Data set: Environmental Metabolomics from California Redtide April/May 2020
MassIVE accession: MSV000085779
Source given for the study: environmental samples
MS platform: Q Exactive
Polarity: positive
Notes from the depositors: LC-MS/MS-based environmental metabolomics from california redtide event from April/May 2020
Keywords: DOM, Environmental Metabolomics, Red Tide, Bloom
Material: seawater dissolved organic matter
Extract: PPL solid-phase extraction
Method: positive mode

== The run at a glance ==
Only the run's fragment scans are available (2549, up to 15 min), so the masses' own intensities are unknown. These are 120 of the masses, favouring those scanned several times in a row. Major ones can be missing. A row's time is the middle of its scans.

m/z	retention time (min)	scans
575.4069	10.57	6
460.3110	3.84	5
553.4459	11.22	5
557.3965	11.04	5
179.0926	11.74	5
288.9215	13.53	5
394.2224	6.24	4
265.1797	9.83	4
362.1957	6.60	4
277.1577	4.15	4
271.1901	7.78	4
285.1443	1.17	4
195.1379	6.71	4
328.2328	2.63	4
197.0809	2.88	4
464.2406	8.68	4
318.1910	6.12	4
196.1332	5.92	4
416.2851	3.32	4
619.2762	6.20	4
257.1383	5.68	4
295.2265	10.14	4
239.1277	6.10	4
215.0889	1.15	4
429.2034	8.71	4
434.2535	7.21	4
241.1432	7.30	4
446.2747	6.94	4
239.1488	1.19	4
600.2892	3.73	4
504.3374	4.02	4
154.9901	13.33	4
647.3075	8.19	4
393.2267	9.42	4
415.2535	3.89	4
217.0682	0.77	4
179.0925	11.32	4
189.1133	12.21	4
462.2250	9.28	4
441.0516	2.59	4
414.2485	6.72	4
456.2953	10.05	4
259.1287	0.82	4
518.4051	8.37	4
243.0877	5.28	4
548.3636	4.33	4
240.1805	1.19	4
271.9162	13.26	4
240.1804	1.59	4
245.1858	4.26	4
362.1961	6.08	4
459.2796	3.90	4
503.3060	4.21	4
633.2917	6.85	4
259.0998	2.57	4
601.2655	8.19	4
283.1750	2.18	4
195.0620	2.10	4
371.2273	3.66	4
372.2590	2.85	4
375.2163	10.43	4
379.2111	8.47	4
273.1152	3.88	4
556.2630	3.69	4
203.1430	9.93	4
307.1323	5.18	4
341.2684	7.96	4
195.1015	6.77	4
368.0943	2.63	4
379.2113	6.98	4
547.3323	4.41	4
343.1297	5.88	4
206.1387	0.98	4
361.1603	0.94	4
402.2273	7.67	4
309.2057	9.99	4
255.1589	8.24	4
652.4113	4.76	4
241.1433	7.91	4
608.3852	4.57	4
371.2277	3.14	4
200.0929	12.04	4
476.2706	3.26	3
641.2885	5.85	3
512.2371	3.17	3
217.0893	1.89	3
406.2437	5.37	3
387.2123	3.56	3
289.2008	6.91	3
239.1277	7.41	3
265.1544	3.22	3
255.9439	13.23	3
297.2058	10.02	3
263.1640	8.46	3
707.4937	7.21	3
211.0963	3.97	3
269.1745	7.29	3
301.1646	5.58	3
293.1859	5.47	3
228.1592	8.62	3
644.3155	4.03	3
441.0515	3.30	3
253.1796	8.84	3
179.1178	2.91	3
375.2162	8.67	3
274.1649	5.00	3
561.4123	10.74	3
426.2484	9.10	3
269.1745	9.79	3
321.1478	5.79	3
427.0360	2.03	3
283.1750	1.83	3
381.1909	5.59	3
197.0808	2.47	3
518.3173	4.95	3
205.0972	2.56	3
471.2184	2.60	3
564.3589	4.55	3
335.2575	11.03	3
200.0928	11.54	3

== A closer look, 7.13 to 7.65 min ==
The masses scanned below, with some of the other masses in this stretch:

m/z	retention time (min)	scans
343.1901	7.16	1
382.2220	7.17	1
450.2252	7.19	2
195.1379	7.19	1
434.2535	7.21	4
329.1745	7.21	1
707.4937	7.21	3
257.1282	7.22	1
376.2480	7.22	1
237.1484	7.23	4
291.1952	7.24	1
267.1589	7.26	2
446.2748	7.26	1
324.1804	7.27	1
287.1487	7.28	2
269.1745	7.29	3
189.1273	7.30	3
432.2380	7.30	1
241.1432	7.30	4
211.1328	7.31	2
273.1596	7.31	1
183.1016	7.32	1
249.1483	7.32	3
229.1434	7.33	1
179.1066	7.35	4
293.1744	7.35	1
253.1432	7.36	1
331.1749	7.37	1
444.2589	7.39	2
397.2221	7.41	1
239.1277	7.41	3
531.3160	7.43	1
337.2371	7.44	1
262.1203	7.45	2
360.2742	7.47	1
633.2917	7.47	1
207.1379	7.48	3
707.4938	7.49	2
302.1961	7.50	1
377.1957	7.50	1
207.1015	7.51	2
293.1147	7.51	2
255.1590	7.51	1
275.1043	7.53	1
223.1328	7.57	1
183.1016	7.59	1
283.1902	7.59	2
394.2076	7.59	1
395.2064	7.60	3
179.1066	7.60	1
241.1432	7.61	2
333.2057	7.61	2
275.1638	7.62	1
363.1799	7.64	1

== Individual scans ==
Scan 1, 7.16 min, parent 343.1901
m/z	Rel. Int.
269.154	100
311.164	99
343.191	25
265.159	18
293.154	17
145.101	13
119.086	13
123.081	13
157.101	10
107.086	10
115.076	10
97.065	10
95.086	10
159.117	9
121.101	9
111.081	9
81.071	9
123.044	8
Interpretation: The ion is C21H27O4+.
Peak assignments: 81.071 C6H9+; 95.086 C7H11+; 97.065 C6H9O+; 107.086 C8H11+; 111.081 C7H11O+; 115.076 C6H11O2+; 119.086 C9H11+; 123.044 C7H7O2+; 145.101 C11H13+; 157.101 C12H13+; 159.117 C12H15+; 265.159 C19H21O+ loss of C2H6O3; 269.154 C18H21O2+ loss of C3H6O2; 293.154 C20H21O2+; 311.164 C20H23O3+ loss of CH4O; 343.191 precursor

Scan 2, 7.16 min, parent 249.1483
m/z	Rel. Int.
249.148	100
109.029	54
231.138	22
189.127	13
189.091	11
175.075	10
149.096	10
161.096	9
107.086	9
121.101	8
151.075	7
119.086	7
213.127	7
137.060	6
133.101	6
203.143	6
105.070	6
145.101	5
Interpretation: The ion is C15H21O3+.
Peak assignments: 105.070 C8H9+; 107.086 C8H11+; 109.029 C6H5O2+; 119.086 C9H11+; 137.060 C8H9O2+; 145.101 C11H13+; 149.096 C10H13O+; 151.075 C9H11O2+ loss of C6H10O; 161.096 C11H13O+ loss of C4H8O2; 175.075 C11H11O2+ loss of C4H10O; 189.091 C12H13O2+ loss of C3H8O; 189.127 C13H17O+ loss of C2H4O2; 203.143 C14H19O+ loss of CH2O2; 213.127 C15H17O+ loss of 2 H2O; 231.138 C15H19O2+ loss of H2O; 249.148 precursor

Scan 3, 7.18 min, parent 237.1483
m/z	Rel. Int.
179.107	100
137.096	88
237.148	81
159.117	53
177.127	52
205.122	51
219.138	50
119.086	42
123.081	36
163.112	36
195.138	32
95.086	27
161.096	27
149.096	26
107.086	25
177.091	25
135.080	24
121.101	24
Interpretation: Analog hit: Walleminone | C=C1CC(O)C(O)C(C)C(=O)CC2C1CC2(C)C | [M+H-H2O]+ | delta +1.9793 | +O -CH2. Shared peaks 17, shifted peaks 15. Ion formula C14H21O3+. Treat the relationship as a lead only.
Peak assignments: 95.086 C7H11+; 107.086 C8H11+; 119.086 C9H11+; 135.080 C9H11O+; 137.096 C9H13O+; 149.096 C10H13O+ loss of C4H8O2; 159.117 C12H15+ loss of C2H6O3; 161.096 C11H13O+ loss of C3H8O2; 163.112 C11H15O+ loss of C3H6O2; 177.091 C11H13O2+ loss of C3H8O; 177.127 C12H17O+ loss of C2H4O2; 179.107 C11H15O2+ loss of C3H6O; 219.138 C14H19O2+ loss of H2O; 237.148 precursor

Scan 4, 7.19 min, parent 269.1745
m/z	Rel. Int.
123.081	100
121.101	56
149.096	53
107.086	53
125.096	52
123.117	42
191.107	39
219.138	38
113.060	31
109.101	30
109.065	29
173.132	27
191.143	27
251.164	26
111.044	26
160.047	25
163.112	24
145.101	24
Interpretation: The ion is C15H25O4+.
Peak assignments: 107.086 C8H11+; 109.065 C7H9O+; 109.101 C8H13+; 111.044 C6H7O2+; 113.060 C6H9O2+; 123.117 C9H15+; 125.096 C8H13O+; 145.101 C11H13+; 149.096 C10H13O+; 163.112 C11H15O+; 173.132 C13H17+; 191.107 C12H15O2+; 191.143 C13H19O+ loss of C2H6O3; 219.138 C14H19O2+; 251.164 C15H23O3+ loss of H2O

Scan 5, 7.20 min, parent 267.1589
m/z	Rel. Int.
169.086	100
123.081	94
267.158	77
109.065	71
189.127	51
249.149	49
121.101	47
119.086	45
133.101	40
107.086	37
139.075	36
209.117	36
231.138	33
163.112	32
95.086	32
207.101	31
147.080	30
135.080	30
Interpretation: The ion is C15H23O4+.
Peak assignments: 95.086 C7H11+; 107.086 C8H11+; 109.065 C7H9O+; 119.086 C9H11+; 135.080 C9H11O+; 139.075 C8H11O2+; 147.080 C10H11O+; 163.112 C11H15O+; 169.086 C9H13O3+ loss of C6H10O; 189.127 C13H17O+ loss of C2H6O3; 207.101 C12H15O3+ loss of C3H8O; 209.117 C12H17O3+ loss of C3H6O; 231.138 C15H19O2+ loss of 2 H2O; 249.149 C15H21O3+ loss of H2O; 267.158 precursor

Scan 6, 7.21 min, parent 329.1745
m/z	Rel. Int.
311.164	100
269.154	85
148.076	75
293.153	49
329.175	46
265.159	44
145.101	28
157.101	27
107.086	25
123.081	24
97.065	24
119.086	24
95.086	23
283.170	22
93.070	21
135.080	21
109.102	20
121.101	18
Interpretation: The ion is C20H25O4+.
Peak assignments: 93.070 C7H9+; 95.086 C7H11+; 97.065 C6H9O+; 107.086 C8H11+; 109.102 C8H13+; 119.086 C9H11+; 135.080 C9H11O+; 145.101 C11H13+; 157.101 C12H13+; 265.159 C19H21O+ loss of CH2O2 + H2O; 269.154 C18H21O2+ loss of C2H4O2; 283.170 C19H23O2+ loss of CH2O2; 293.153 C20H21O2+ loss of 2 H2O; 311.164 C20H23O3+ loss of H2O; 329.175 precursor

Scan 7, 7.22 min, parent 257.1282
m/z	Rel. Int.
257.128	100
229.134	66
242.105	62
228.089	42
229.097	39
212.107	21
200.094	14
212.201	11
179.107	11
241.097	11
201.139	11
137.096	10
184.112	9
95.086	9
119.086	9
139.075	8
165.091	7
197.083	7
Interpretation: The ion is C15H17N2O2+.
Peak assignments: 95.086 C7H11+; 119.086 C9H11+; 137.096 C9H13O+; 139.075 C8H11O2+; 165.091 C10H13O2+ loss of C5H4N2; 179.107 C11H15O2+ loss of C4H2N2; 184.112 C13H14N+ loss of C2H3NO2; 197.083 C13H11NO+•; 200.094 C12H12N2O+•; 201.139 C13H17N2+ loss of C2O2; 212.107 C14H14NO+ loss of CH3NO; 228.089 C13H12N2O2+•; 229.097 C13H13N2O2+ loss of C2H4; 229.134 C14H17N2O+ loss of CO; 241.097 C14H13N2O2+ loss of CH4; 242.105 C14H14N2O2+•; 257.128 precursor

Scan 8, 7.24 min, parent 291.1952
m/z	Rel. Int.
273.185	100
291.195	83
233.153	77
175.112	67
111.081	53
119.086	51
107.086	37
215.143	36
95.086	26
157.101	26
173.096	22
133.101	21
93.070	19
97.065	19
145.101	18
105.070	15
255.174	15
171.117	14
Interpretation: C18H27O3+; most likely C18H26O3 as [M+H]+. No structure assigned.
Peak assignments: 93.070 C7H9+; 95.086 C7H11+; 97.065 C6H9O+; 105.070 C8H9+; 107.086 C8H11+; 111.081 C7H11O+; 119.086 C9H11+; 145.101 C11H13+; 157.101 C12H13+; 171.117 C13H15+; 173.096 C12H13O+; 175.112 C12H15O+; 215.143 C15H19O+ loss of C3H8O2; 233.153 C15H21O2+ loss of C3H6O; 255.174 C18H23O+ loss of 2 H2O; 273.185 C18H25O2+ loss of H2O; 291.195 precursor

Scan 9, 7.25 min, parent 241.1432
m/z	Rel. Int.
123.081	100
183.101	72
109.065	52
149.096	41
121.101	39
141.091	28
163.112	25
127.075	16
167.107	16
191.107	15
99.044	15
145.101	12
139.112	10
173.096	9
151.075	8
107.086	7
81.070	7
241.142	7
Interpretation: The ion is C13H21O4+.
Peak assignments: 81.070 C6H9+; 99.044 C5H7O2+; 107.086 C8H11+; 109.065 C7H9O+; 127.075 C7H11O2+; 139.112 C9H15O+; 141.091 C8H13O2+; 145.101 C11H13+; 149.096 C10H13O+ loss of C3H8O3; 151.075 C9H11O2+ loss of C4H10O2; 163.112 C11H15O+ loss of C2H6O3; 167.107 C10H15O2+ loss of C3H6O2; 173.096 C12H13O+; 183.101 C10H15O3+ loss of C3H6O; 191.107 C12H15O2+; 241.142 precursor

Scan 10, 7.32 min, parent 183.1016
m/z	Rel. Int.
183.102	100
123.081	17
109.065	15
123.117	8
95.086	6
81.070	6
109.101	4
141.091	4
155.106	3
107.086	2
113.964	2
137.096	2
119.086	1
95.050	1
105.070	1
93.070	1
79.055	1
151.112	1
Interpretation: The ion is C10H15O3+.
Peak assignments: 79.055 C6H7+; 81.070 C6H9+; 93.070 C7H9+ loss of C3H6O3; 95.050 C6H7O+ loss of C4H8O2; 95.086 C7H11+ loss of C3H4O3; 105.070 C8H9+ loss of C2H6O3; 107.086 C8H11+ loss of C2H4O3; 109.065 C7H9O+ loss of C3H6O2; 109.101 C8H13+ loss of C2H2O3; 119.086 C9H11+ loss of CH2O2 + H2O; 137.096 C9H13O+ loss of CH2O2; 141.091 C8H13O2+ loss of C2H2O; 155.106 C9H15O2+ loss of CO; 183.102 precursor

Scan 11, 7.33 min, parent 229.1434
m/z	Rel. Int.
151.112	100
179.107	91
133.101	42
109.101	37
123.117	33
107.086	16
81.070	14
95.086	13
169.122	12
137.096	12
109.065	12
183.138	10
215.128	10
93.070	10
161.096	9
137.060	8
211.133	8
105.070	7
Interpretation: The ion is C12H21O4+.
Peak assignments: 81.070 C6H9+; 93.070 C7H9+; 95.086 C7H11+; 105.070 C8H9+; 107.086 C8H11+; 109.065 C7H9O+; 109.101 C8H13+; 123.117 C9H15+; 137.096 C9H13O+ loss of C3H8O3; 151.112 C10H15O+ loss of C2H6O3; 161.096 C11H13O+; 169.122 C10H17O2+ loss of C2H4O2; 179.107 C11H15O2+; 183.138 C11H19O2+ loss of CH2O2; 211.133 C12H19O3+ loss of H2O; 215.128 C11H19O4+ loss of CH2

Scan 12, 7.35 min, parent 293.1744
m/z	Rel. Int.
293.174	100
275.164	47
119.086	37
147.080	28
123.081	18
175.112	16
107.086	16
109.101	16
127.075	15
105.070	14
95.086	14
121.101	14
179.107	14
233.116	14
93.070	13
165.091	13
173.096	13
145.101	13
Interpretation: The ion is C17H25O4+.
Peak assignments: 93.070 C7H9+; 95.086 C7H11+; 105.070 C8H9+; 107.086 C8H11+; 109.101 C8H13+; 119.086 C9H11+; 127.075 C7H11O2+; 145.101 C11H13+; 147.080 C10H11O+; 165.091 C10H13O2+; 173.096 C12H13O+; 175.112 C12H15O+; 179.107 C11H15O2+; 275.164 C17H23O3+ loss of H2O; 293.174 precursor

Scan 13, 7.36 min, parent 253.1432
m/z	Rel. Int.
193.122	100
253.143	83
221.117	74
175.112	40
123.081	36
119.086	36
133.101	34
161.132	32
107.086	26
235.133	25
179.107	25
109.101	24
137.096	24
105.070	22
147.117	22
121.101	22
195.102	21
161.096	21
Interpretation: The ion is C14H21O4+.
Peak assignments: 105.070 C8H9+; 107.086 C8H11+; 109.101 C8H13+; 119.086 C9H11+; 137.096 C9H13O+; 147.117 C11H15+; 161.096 C11H13O+ loss of C3H8O3; 161.132 C12H17+ loss of C2H4O4; 175.112 C12H15O+ loss of C2H6O3; 179.107 C11H15O2+ loss of C3H6O2; 193.122 C12H17O2+ loss of C2H4O2; 195.102 C11H15O3+ loss of C3H6O; 221.117 C13H17O3+ loss of CH4O; 235.133 C14H19O3+ loss of H2O; 253.143 precursor

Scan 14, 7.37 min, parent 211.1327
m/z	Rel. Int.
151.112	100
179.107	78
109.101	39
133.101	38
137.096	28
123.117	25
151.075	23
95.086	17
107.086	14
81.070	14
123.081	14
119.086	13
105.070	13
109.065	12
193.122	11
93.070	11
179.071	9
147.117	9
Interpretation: The ion is C12H19O3+.
Peak assignments: 81.070 C6H9+; 93.070 C7H9+; 95.086 C7H11+; 105.070 C8H9+; 107.086 C8H11+; 109.065 C7H9O+; 109.101 C8H13+; 119.086 C9H11+ loss of C3H8O3; 123.117 C9H15+ loss of C3H4O3; 137.096 C9H13O+ loss of C3H6O2; 147.117 C11H15+ loss of CH2O2 + H2O; 151.075 C9H11O2+ loss of C3H8O; 151.112 C10H15O+ loss of C2H4O2; 179.107 C11H15O2+ loss of CH4O; 193.122 C12H17O2+ loss of H2O

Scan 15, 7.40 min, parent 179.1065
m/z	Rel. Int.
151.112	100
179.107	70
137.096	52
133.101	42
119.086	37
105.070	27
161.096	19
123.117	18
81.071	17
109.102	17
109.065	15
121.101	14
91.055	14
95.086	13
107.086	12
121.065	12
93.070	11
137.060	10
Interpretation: The ion is C11H15O2+.
Peak assignments: 81.071 C6H9+ loss of C5H6O2; 91.055 C7H7+ loss of C4H8O2; 93.070 C7H9+ loss of C4H6O2; 95.086 C7H11+ loss of C4H4O2; 105.070 C8H9+ loss of C3H6O2; 107.086 C8H11+ loss of C3H4O2; 109.065 C7H9O+ loss of C4H6O; 109.102 C8H13+ loss of C3H2O2; 119.086 C9H11+ loss of C2H4O2; 121.065 C8H9O+ loss of C3H6O; 123.117 C9H15+ loss of C2O2; 137.060 C8H9O2+ loss of C3H6; 137.096 C9H13O+ loss of C2H2O; 151.112 C10H15O+ loss of CO; 161.096 C11H13O+ loss of H2O; 179.107 precursor

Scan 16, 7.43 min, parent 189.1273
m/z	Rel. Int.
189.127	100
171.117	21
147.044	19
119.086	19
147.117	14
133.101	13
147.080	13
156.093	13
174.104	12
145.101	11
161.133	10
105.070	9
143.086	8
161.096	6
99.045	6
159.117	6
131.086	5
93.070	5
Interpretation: The ion is C13H17O+.
Peak assignments: 93.070 C7H9+ loss of C6H8O; 105.070 C8H9+ loss of C5H8O; 119.086 C9H11+ loss of C4H6O; 131.086 C10H11+ loss of C3H6O; 143.086 C11H11+ loss of C2H6O; 145.101 C11H13+ loss of C2H4O; 147.080 C10H11O+ loss of C3H6; 147.117 C11H15+ loss of C2H2O; 156.093 C12H12+•; 159.117 C12H15+ loss of CH2O; 161.096 C11H13O+ loss of C2H4; 161.133 C12H17+ loss of CO; 171.117 C13H15+ loss of H2O; 174.104 C12H14O+•; 189.127 precursor

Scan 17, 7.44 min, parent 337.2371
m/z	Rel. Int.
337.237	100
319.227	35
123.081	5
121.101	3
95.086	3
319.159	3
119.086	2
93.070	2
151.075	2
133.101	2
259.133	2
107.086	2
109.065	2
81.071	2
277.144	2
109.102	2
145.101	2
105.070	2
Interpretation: C20H33O4+; most likely C20H32O4 as [M+H]+. No structure assigned.
Peak assignments: 81.071 C6H9+; 93.070 C7H9+; 95.086 C7H11+; 105.070 C8H9+; 107.086 C8H11+; 109.065 C7H9O+; 109.102 C8H13+; 119.086 C9H11+; 145.101 C11H13+; 151.075 C9H11O2+; 319.227 C20H31O3+ loss of H2O; 337.237 precursor
Candidates for C20H32O4 [M+H]+, with the chance of each: 0.32 Bicyclo Prostaglandin E1, CCCCC1C(=O)CCC2C(CCCCCCC(=O)O)C(=O)CC12; 0.07 PGB1, CCCCCC(O)C=CC1=C(CCCCCCC(=O)O)C(=O)CC1; 0.06 2-hydroxy-4-methoxy-3-methyl-6-undecylbenzoic acid, CCCCCCCCCCCc1cc(OC)c(C)c(O)c1C(=O)O; 0.55 not listed

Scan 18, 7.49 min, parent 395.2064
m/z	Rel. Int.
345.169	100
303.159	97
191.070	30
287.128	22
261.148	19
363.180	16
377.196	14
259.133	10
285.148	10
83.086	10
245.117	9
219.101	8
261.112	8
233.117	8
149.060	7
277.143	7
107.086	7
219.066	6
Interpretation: C21H31O7+; most likely C21H30O7 as [M+H]+. No structure assigned.
Peak assignments: 83.086 C6H11+; 107.086 C8H11+; 149.060 C9H9O2+; 191.070 C11H11O3+; 219.066 C12H11O4+; 219.101 C13H15O3+; 233.117 C14H17O3+; 245.117 C15H17O3+; 259.133 C16H19O3+; 261.112 C15H17O4+; 261.148 C16H21O3+; 277.143 C16H21O4+; 285.148 C18H21O3+; 303.159 C18H23O4+ loss of C3H8O3; 345.169 C20H25O5+; 363.180 C20H27O6+ loss of CH4O; 377.196 C21H29O6+ loss of H2O

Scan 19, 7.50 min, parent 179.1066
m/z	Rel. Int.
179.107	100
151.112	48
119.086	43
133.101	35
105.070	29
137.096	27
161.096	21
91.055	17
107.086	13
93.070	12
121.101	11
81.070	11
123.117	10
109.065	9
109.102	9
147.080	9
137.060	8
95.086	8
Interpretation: The ion is C11H15O2+. Possibly formed in the source.
Peak assignments: 81.070 C6H9+ loss of C5H6O2; 91.055 C7H7+ loss of C4H8O2; 93.070 C7H9+ loss of C4H6O2; 95.086 C7H11+ loss of C4H4O2; 105.070 C8H9+ loss of C3H6O2; 107.086 C8H11+ loss of C3H4O2; 109.065 C7H9O+ loss of C4H6O; 109.102 C8H13+ loss of C3H2O2; 119.086 C9H11+ loss of C2H4O2; 123.117 C9H15+ loss of C2O2; 137.060 C8H9O2+ loss of C3H6; 137.096 C9H13O+ loss of C2H2O; 147.080 C10H11O+ loss of CH4O; 151.112 C10H15O+ loss of CO; 161.096 C11H13O+ loss of H2O; 179.107 precursor

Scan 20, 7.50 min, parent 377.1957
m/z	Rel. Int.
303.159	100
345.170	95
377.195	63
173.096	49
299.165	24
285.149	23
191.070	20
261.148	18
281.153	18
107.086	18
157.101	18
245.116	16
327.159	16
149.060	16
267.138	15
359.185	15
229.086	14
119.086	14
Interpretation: C21H29O6+; most likely C21H28O6 as [M+H]+. No structure assigned.
Peak assignments: 107.086 C8H11+; 119.086 C9H11+; 149.060 C9H9O2+; 157.101 C12H13+; 173.096 C12H13O+; 191.070 C11H11O3+; 229.086 C14H13O3+; 261.148 C16H21O3+; 267.138 C18H19O2+; 281.153 C19H21O2+; 285.149 C18H21O3+ loss of C3H8O3; 299.165 C19H23O3+ loss of C2H6O3; 303.159 C18H23O4+ loss of C3H6O2; 327.159 C20H23O4+; 345.170 C20H25O5+ loss of CH4O; 359.185 C21H27O5+ loss of H2O; 377.195 precursor

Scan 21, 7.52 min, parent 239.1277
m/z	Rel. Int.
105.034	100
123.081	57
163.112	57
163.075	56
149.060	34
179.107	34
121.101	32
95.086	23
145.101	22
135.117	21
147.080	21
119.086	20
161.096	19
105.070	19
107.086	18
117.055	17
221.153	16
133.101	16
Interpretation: C13H19O4+; most likely C13H18O4 as [M+H]+. No structure assigned. Likely class: Benzene and substituted derivatives.
Peak assignments: 95.086 C7H11+; 105.034 C7H5O+; 105.070 C8H9+; 107.086 C8H11+; 117.055 C5H9O3+; 119.086 C9H11+; 135.117 C10H15+; 145.101 C11H13+ loss of C2H6O4; 147.080 C10H11O+ loss of C3H8O3; 149.060 C9H9O2+ loss of C4H10O2; 161.096 C11H13O+ loss of C2H6O3; 163.075 C10H11O2+ loss of C3H8O2; 163.112 C11H15O+ loss of C2H4O3; 179.107 C11H15O2+ loss of C2H4O2

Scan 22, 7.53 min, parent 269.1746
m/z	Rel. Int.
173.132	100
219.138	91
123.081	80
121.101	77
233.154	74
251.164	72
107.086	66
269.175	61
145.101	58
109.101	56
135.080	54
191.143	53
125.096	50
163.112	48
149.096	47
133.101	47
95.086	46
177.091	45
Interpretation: The ion is C15H25O4+.
Peak assignments: 95.086 C7H11+; 107.086 C8H11+; 109.101 C8H13+; 125.096 C8H13O+; 135.080 C9H11O+; 145.101 C11H13+; 149.096 C10H13O+; 163.112 C11H15O+; 173.132 C13H17+; 191.143 C13H19O+ loss of C2H6O3; 219.138 C14H19O2+; 233.154 C15H21O2+ loss of 2 H2O; 251.164 C15H23O3+ loss of H2O; 269.175 precursor
Candidates for C15H24O4 [M+H]+, with the chance of each: 0.07 Deoxydihydro-artemisinin, CC1CCC2C(C)C(O)OC3OC4(C)CCC1C32O4; 0.03 CC(O)CC12C=CC3(OO1)C(C)(C)CCCC3(C)O2; 0.90 not listed

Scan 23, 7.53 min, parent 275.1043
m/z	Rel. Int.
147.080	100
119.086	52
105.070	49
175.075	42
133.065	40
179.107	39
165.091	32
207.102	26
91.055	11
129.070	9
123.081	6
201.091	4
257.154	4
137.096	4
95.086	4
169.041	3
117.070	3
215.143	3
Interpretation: Best ion formula, uncertain: C13H20ClO4+. This spectrum alone may not be enough to confirm it.
Peak assignments: 91.055 C7H7+; 105.070 C8H9+; 119.086 C9H11+; 129.070 C10H9+; 133.065 C9H9O+; 147.080 C10H11O+; 165.091 C10H13O2+; 175.075 C11H11O2+; 179.107 C11H15O2+ loss of C2H5ClO2; 207.102 C12H15O3+

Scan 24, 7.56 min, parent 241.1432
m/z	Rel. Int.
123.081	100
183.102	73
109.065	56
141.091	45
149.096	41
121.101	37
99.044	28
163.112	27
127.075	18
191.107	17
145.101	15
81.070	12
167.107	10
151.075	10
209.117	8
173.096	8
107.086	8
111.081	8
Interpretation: The ion is C13H21O4+.
Peak assignments: 81.070 C6H9+; 99.044 C5H7O2+; 107.086 C8H11+; 109.065 C7H9O+; 111.081 C7H11O+; 127.075 C7H11O2+; 141.091 C8H13O2+; 145.101 C11H13+; 149.096 C10H13O+ loss of C3H8O3; 151.075 C9H11O2+ loss of C4H10O2; 163.112 C11H15O+ loss of C2H6O3; 167.107 C10H15O2+ loss of C3H6O2; 173.096 C12H13O+; 183.102 C10H15O3+ loss of C3H6O; 191.107 C12H15O2+; 209.117 C12H17O3+ loss of CH4O

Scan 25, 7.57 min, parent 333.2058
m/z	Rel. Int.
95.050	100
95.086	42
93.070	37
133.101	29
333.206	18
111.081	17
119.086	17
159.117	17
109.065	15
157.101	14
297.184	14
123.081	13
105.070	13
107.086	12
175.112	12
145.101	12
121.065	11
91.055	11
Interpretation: C20H29O4+; most likely C20H28O4 as [M+H]+. No structure assigned.
Peak assignments: 91.055 C7H7+; 93.070 C7H9+; 95.050 C6H7O+; 95.086 C7H11+; 105.070 C8H9+; 107.086 C8H11+; 109.065 C7H9O+; 111.081 C7H11O+; 119.086 C9H11+; 121.065 C8H9O+; 145.101 C11H13+; 157.101 C12H13+; 159.117 C12H15+; 175.112 C12H15O+; 297.184 C20H25O2+ loss of 2 H2O; 333.206 precursor

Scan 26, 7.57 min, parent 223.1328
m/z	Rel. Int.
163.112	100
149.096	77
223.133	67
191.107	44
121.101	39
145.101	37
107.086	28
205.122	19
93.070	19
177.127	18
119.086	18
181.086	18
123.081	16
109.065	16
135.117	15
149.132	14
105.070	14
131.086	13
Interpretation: The ion is C13H19O3+.
Peak assignments: 93.070 C7H9+; 105.070 C8H9+; 107.086 C8H11+; 109.065 C7H9O+; 119.086 C9H11+; 131.086 C10H11+ loss of C3H8O3; 135.117 C10H15+ loss of C3H4O3; 145.101 C11H13+ loss of C2H6O3; 149.096 C10H13O+ loss of C3H6O2; 149.132 C11H17+ loss of C2H2O3; 163.112 C11H15O+ loss of C2H4O2; 177.127 C12H17O+ loss of CH2O2; 181.086 C10H13O3+ loss of C3H6; 191.107 C12H15O2+ loss of CH4O; 205.122 C13H17O2+ loss of H2O; 223.133 precursor

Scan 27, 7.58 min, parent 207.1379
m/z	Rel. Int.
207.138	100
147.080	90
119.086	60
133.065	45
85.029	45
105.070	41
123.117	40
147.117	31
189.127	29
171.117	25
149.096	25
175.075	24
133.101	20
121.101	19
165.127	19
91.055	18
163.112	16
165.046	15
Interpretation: The ion is C13H19O2+.
Peak assignments: 85.029 C4H5O2+; 91.055 C7H7+; 105.070 C8H9+; 119.086 C9H11+ loss of C4H8O2; 123.117 C9H15+ loss of C4H4O2; 133.065 C9H9O+ loss of C4H10O; 147.080 C10H11O+ loss of C3H8O; 147.117 C11H15+ loss of C2H4O2; 149.096 C10H13O+ loss of C3H6O; 163.112 C11H15O+ loss of C2H4O; 165.127 C11H17O+ loss of C2H2O; 171.117 C13H15+ loss of 2 H2O; 189.127 C13H17O+ loss of H2O; 207.138 precursor

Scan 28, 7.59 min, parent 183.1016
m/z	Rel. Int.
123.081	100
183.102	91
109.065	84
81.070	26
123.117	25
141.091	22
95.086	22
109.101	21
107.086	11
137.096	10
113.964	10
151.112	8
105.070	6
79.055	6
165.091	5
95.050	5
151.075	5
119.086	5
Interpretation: The ion is C10H15O3+.
Peak assignments: 79.055 C6H7+; 81.070 C6H9+; 95.050 C6H7O+ loss of C4H8O2; 95.086 C7H11+ loss of C3H4O3; 105.070 C8H9+ loss of C2H6O3; 107.086 C8H11+ loss of C2H4O3; 109.065 C7H9O+ loss of C3H6O2; 109.101 C8H13+ loss of C2H2O3; 119.086 C9H11+ loss of CH2O2 + H2O; 137.096 C9H13O+ loss of CH2O2; 141.091 C8H13O2+ loss of C2H2O; 151.075 C9H11O2+ loss of CH4O; 165.091 C10H13O2+ loss of H2O; 183.102 precursor

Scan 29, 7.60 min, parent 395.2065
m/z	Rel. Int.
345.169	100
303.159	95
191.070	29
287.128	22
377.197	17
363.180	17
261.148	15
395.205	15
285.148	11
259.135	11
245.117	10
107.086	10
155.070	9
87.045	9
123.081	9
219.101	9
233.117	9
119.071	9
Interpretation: C21H31O7+; most likely C21H30O7 as [M+H]+. No structure assigned.
Peak assignments: 87.045 C4H7O2+; 107.086 C8H11+; 119.071 C5H11O3+; 155.070 C8H11O3+; 191.070 C11H11O3+; 219.101 C13H15O3+; 233.117 C14H17O3+; 245.117 C15H17O3+; 261.148 C16H21O3+; 285.148 C18H21O3+; 303.159 C18H23O4+ loss of C3H8O3; 345.169 C20H25O5+; 363.180 C20H27O6+ loss of CH4O; 377.197 C21H29O6+ loss of H2O; 395.205 precursor

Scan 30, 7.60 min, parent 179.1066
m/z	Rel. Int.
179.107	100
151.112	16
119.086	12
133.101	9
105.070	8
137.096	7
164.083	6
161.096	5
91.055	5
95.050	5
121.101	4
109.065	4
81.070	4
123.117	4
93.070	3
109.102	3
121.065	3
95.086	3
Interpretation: The ion is C11H15O2+.
Peak assignments: 81.070 C6H9+ loss of C5H6O2; 91.055 C7H7+ loss of C4H8O2; 93.070 C7H9+ loss of C4H6O2; 95.050 C6H7O+ loss of C5H8O; 95.086 C7H11+ loss of C4H4O2; 105.070 C8H9+ loss of C3H6O2; 109.065 C7H9O+ loss of C4H6O; 109.102 C8H13+ loss of C3H2O2; 119.086 C9H11+ loss of C2H4O2; 121.065 C8H9O+ loss of C3H6O; 123.117 C9H15+ loss of C2O2; 137.096 C9H13O+ loss of C2H2O; 151.112 C10H15O+ loss of CO; 161.096 C11H13O+ loss of H2O; 164.083 C10H12O2+•; 179.107 precursor

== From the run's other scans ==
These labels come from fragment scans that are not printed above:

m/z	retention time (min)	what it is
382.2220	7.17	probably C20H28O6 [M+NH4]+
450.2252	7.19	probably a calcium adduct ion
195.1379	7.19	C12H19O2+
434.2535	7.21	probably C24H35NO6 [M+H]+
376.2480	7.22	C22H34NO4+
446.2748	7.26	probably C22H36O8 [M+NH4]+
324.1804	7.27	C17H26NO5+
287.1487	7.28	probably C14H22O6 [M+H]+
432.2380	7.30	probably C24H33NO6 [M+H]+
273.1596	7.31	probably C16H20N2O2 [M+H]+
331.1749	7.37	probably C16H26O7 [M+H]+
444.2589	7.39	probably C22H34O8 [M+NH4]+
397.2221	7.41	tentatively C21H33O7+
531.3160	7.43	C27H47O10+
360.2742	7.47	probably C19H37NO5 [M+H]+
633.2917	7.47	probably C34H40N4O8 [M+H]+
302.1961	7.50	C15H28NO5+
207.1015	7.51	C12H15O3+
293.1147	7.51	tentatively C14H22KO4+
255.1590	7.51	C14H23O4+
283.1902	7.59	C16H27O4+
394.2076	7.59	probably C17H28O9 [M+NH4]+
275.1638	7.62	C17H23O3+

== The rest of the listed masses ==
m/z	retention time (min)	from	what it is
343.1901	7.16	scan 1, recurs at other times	C21H27O4+ (perhaps background, or a peak's tail)
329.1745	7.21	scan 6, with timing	probably [M+H-2H2O]+ of the molecule that gives 382.2220 (C20H28O6)
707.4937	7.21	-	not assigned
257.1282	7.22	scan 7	C15H17N2O2+
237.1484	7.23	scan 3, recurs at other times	C14H21O3+ (perhaps background, or a peak's tail)
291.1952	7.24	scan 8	probably C18H26O3 [M+H]+
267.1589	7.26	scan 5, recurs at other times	C15H23O4+ (perhaps background, or a peak's tail)
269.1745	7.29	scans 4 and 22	C15H25O4+
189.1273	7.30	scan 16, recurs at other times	C13H17O+ (perhaps background, or a peak's tail)
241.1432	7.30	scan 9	C13H21O4+
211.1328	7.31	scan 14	C12H19O3+
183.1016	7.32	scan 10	C10H15O3+
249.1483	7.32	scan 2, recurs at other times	C15H21O3+ (perhaps background, or a peak's tail)
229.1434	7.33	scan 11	C12H21O4+
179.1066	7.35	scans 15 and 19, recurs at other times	C11H15O2+ (perhaps background, or a peak's tail)
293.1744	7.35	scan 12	C17H25O4+
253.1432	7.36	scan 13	C14H21O4+
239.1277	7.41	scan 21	probably C13H18O4 [M+H]+
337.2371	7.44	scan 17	probably C20H32O4 [M+H]+
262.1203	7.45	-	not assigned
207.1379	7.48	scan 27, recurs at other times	C13H19O2+ (perhaps background, or a peak's tail)
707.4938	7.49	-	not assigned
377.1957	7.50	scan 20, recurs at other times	probably C21H28O6 [M+H]+ (perhaps background, or a peak's tail)
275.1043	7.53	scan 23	tentatively C13H20ClO4+
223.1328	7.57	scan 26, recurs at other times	C13H19O3+ (perhaps background, or a peak's tail)
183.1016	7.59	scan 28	C10H15O3+
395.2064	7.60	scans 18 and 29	probably C21H30O7 [M+H]+
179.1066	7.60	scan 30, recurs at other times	C11H15O2+ (perhaps background, or a peak's tail)
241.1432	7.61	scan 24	C13H21O4+
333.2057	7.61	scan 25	probably C20H28O4 [M+H]+
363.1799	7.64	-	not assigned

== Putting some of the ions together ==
- At 7.17 min, 2 masses probably come from one molecule, C20H28O6: 382.2220 [M+NH4]+ and 329.1745 [M+H-2H2O]+.